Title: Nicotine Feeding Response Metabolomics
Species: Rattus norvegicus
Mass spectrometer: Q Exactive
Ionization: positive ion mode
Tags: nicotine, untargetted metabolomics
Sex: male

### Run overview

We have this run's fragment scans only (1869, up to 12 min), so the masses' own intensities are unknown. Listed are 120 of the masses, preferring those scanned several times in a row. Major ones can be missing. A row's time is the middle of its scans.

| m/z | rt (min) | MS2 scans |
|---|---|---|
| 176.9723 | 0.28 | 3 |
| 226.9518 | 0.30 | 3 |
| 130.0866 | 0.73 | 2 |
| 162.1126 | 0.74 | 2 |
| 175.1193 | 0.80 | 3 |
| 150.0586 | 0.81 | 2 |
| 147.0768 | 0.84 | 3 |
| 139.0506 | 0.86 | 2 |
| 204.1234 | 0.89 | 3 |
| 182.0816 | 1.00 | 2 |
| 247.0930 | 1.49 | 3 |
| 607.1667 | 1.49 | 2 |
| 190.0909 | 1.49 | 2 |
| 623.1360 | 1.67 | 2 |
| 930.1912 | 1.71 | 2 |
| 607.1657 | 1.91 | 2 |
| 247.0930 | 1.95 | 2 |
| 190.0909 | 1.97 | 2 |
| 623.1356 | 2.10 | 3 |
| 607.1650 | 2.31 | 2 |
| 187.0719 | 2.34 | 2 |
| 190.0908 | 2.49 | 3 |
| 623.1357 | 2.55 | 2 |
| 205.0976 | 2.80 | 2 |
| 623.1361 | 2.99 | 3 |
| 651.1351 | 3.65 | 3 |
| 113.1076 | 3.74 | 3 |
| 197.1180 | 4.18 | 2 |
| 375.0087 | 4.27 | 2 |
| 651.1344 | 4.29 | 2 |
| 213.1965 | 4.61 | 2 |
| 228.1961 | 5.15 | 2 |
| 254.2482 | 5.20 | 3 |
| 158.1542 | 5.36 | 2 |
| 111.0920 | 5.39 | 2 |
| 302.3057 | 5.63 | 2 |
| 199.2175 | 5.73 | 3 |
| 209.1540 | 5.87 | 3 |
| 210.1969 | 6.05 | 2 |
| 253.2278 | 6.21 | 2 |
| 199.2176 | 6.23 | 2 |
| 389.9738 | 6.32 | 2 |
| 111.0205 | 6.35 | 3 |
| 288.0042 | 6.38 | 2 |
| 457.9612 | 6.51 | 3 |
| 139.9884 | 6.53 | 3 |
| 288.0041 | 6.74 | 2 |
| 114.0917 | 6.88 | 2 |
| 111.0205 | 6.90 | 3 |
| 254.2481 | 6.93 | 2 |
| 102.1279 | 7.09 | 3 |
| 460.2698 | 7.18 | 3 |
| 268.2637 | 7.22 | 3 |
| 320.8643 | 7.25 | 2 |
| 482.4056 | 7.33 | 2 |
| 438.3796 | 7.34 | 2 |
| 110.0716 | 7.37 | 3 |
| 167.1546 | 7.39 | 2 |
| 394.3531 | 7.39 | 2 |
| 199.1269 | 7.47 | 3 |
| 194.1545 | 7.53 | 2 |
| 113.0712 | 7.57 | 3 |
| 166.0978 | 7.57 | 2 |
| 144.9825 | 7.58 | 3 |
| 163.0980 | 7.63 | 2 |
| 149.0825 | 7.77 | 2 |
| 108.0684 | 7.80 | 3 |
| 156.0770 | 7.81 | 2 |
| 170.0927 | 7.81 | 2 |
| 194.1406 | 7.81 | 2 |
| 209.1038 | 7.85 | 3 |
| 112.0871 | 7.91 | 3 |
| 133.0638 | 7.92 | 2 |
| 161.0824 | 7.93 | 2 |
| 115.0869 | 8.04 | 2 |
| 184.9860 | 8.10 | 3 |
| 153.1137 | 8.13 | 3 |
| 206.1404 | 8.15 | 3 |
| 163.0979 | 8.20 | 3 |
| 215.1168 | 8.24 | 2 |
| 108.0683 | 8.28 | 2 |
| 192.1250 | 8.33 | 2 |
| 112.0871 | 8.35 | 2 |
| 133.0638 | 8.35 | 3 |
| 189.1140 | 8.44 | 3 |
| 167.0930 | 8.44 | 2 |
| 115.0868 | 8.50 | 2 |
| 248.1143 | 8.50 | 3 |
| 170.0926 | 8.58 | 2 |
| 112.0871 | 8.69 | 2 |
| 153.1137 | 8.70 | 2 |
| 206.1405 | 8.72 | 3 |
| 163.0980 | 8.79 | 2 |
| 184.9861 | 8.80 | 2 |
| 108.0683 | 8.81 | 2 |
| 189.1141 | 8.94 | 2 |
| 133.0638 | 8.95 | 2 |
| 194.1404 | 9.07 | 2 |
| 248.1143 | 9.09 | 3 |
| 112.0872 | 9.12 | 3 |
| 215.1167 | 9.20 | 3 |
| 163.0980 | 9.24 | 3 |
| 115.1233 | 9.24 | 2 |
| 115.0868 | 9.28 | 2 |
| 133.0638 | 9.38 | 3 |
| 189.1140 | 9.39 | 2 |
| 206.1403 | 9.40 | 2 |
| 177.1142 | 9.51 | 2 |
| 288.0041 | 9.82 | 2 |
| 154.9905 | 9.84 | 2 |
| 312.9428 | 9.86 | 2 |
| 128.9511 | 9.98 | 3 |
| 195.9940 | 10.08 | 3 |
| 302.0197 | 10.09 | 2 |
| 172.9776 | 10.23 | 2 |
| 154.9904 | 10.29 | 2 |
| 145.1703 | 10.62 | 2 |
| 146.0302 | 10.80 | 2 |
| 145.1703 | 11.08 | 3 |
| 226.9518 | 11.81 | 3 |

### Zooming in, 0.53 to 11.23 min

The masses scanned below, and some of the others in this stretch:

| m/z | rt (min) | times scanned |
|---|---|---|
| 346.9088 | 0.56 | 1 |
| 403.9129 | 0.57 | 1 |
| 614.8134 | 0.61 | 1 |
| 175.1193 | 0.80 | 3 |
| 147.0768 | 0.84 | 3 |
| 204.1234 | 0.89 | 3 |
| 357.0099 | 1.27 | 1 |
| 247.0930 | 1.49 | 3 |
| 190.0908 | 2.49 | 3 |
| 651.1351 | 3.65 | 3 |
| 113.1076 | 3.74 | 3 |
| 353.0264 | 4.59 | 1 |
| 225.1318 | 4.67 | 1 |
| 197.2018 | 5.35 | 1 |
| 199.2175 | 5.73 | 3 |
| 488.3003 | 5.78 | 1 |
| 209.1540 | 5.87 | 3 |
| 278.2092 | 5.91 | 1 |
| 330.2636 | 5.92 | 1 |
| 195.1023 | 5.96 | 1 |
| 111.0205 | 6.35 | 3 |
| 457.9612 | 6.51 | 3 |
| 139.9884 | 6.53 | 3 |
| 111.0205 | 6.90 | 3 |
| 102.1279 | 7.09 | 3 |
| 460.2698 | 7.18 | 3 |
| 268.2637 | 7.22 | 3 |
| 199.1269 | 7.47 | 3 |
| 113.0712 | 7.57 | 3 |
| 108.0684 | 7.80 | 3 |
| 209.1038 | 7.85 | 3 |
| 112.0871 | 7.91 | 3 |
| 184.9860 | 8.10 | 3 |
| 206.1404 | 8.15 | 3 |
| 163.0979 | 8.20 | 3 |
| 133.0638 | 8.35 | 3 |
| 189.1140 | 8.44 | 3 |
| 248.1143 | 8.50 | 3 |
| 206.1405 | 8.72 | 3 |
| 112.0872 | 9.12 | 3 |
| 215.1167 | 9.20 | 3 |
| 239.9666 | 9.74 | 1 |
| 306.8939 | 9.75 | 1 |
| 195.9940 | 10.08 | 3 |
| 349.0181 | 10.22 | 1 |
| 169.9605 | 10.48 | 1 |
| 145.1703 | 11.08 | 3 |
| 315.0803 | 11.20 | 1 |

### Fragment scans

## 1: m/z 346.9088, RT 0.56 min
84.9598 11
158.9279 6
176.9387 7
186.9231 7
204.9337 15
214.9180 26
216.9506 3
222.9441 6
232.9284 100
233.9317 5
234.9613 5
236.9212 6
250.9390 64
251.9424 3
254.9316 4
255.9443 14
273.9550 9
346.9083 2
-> Likely inorganic or metal-containing ion.

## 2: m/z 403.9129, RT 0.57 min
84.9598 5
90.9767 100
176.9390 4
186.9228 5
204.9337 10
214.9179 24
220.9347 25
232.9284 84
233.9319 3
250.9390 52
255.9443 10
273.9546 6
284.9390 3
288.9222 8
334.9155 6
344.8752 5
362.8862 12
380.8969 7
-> Likely inorganic or metal-containing ion.

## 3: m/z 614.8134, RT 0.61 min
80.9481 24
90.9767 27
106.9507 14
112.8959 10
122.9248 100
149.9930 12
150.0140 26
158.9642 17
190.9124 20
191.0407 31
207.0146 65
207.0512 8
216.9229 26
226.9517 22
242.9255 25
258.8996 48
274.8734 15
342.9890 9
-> Likely inorganic or metal-containing ion.

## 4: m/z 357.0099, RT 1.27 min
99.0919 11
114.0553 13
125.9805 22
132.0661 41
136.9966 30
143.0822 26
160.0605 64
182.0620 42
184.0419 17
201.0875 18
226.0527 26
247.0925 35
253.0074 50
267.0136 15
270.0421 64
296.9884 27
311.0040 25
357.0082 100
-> Precursor loses CH2O2 to 311.0040, C2H4O2 to 296.9884. Low-mass fragments fit 143.0822 C6H11N2O2+, 132.0661 C5H10NO3+, 114.0553 C5H8NO2+, 99.0919 C5H11N2+. No confident formula. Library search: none.

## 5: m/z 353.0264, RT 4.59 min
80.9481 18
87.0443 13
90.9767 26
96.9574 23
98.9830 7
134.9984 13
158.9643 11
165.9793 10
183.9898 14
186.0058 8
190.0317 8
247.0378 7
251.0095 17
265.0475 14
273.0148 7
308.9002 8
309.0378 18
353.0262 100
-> Likely inorganic or metal-containing ion. This scan alone may not settle the call.

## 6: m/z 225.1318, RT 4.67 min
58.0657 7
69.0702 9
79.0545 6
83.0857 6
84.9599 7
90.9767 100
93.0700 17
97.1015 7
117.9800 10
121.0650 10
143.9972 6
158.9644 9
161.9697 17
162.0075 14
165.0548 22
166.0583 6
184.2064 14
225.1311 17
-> Best ion formula, uncertain: C12H18NO3+. The selected precursor is its M+1 isotope peak.

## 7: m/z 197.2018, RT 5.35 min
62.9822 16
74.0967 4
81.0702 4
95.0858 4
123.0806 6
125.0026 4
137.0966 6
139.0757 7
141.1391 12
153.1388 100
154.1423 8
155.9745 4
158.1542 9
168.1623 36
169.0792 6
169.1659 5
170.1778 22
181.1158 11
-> Precursor loses C4H8 to 141.1391. Low-mass fragments fit 153.1388 C9H17N2+, 141.1391 C8H17N2+. Ranked ion formulas (unconfirmed): C12H25N2+ 0.37. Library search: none.

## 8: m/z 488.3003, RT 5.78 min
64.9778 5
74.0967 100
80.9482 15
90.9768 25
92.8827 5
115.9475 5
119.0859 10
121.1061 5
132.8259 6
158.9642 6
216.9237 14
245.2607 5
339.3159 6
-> Low-mass fragments fit 119.0859 C9H11+, 74.0967 C4H12N+. No confident formula. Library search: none.

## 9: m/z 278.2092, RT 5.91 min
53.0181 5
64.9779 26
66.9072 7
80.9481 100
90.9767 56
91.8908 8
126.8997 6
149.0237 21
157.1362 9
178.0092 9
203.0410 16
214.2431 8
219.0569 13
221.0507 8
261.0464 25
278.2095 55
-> Best ion formula, uncertain: C15H29NNaO2+. Another ion of the same compound would help confirm this. Much of the strong signal is not assigned to this ion.

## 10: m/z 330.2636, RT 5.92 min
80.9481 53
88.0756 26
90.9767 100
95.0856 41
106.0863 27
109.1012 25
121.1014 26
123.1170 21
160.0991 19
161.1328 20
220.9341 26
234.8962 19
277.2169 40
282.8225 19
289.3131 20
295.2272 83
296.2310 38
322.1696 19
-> Best ion formula, uncertain: C18H36NO4+.

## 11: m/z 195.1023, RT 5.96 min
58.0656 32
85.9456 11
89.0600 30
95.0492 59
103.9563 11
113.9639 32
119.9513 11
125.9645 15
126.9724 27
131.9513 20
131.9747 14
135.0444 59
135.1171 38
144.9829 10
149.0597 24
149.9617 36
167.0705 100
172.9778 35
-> Likely formula C11H14O3 ([M+H]+, ion C11H15O3+).
Peak assignments: 167.0705 = C9H11O3+ (loss of C2H4) | 149.0597 = C9H9O2+ (loss of C2H6O) | 135.0444 = C8H7O2+ (loss of C3H8O) | 95.0492 = C6H7O+

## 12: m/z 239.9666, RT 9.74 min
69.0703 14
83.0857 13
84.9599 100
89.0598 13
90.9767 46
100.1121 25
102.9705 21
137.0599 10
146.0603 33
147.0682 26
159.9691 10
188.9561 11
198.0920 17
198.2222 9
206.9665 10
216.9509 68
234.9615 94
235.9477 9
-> Likely inorganic or metal-containing ion. This scan alone may not settle the call.

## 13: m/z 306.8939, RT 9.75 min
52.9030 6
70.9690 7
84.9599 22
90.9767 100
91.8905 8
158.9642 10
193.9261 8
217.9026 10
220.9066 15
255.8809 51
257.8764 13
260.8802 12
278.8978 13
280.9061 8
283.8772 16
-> Likely inorganic or metal-containing ion.

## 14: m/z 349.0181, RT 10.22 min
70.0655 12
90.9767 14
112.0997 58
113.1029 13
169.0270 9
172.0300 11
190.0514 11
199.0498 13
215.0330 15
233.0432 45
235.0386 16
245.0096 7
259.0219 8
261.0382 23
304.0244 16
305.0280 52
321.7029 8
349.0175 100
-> Precursor loses CO2 to 305.0280. Low-mass fragments fit 70.0655 C4H8N+. No confident formula. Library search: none.

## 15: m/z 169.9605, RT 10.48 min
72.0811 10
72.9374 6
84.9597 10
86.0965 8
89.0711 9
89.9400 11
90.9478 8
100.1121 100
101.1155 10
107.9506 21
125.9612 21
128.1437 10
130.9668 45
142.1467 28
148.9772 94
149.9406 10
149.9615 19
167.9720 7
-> No confident formula. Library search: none.

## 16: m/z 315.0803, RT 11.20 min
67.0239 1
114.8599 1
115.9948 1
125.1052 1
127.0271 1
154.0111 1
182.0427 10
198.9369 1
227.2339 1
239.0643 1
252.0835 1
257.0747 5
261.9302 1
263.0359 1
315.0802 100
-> Likely EDTA, O=C(O)CN(CCN(CC(=O)O)CC(=O)O)CC(=O)O (C10H16N2O8, [M+Na]+).
Peak assignments: 315.0802 = C10H16N2NaO8+ precursor | 257.0747 = C8H14N2NaO6+ (loss of C2H2O2) | 239.0643 = C8H12N2NaO5+ (loss of C2H4O3) | 182.0427 = C6H9NNaO4+ | 154.0111 = C4H5NNaO4+ | 115.9948 = CH3NNaO4+
Candidates for C10H16N2O8 [M+Na]+, with the chance of each: EDTA, O=C(O)CN(CCN(CC(=O)O)CC(=O)O)CC(=O)O: 0.71 | none of these: 0.29

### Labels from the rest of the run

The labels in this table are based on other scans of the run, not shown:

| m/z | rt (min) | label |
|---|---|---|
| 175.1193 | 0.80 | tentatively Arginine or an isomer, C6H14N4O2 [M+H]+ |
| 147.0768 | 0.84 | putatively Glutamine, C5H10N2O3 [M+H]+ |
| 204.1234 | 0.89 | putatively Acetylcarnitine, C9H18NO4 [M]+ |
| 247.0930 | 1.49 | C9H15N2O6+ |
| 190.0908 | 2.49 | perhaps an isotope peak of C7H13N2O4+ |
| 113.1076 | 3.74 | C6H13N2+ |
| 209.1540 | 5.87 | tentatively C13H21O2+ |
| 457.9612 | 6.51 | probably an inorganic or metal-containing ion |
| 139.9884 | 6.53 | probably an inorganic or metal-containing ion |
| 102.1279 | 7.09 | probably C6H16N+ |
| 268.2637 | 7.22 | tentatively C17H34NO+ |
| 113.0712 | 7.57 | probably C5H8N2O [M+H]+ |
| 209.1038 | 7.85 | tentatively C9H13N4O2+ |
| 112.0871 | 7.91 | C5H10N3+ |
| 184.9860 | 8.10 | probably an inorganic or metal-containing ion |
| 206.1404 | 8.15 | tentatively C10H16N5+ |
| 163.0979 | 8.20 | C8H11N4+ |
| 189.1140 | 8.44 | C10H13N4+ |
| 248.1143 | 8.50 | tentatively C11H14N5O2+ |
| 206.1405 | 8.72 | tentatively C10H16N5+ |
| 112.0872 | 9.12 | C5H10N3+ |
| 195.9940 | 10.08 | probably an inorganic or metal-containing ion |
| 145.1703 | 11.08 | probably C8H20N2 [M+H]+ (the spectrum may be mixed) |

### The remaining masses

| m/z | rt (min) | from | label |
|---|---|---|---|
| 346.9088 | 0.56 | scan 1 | probably an inorganic or metal-containing ion |
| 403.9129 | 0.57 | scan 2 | probably an inorganic or metal-containing ion |
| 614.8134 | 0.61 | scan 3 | probably an inorganic or metal-containing ion |
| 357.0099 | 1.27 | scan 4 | unknown |
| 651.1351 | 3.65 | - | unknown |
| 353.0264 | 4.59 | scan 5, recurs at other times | probably an inorganic or metal-containing ion (perhaps background, or a peak's tail) |
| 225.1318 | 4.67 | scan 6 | perhaps an isotope peak of C12H18NO3+ |
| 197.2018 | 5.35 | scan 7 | unknown |
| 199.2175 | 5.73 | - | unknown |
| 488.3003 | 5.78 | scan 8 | unknown |
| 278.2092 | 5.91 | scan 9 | tentatively C15H29NNaO2+ (the spectrum may be mixed) |
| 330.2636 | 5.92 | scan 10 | tentatively C18H36NO4+ |
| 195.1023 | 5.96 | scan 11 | probably C11H14O3 [M+H]+ |
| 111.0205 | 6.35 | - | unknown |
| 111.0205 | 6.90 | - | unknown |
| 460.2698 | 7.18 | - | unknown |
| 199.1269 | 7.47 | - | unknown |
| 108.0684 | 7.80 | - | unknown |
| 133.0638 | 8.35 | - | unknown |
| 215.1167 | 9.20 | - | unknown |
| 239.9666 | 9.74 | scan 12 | probably an inorganic or metal-containing ion |
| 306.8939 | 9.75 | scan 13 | probably an inorganic or metal-containing ion |
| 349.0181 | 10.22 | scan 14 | unknown |
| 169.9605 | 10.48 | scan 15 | unknown |
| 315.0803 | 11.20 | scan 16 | likely EDTA, C10H16N2O8 [M+Na]+, usually a lab contaminant |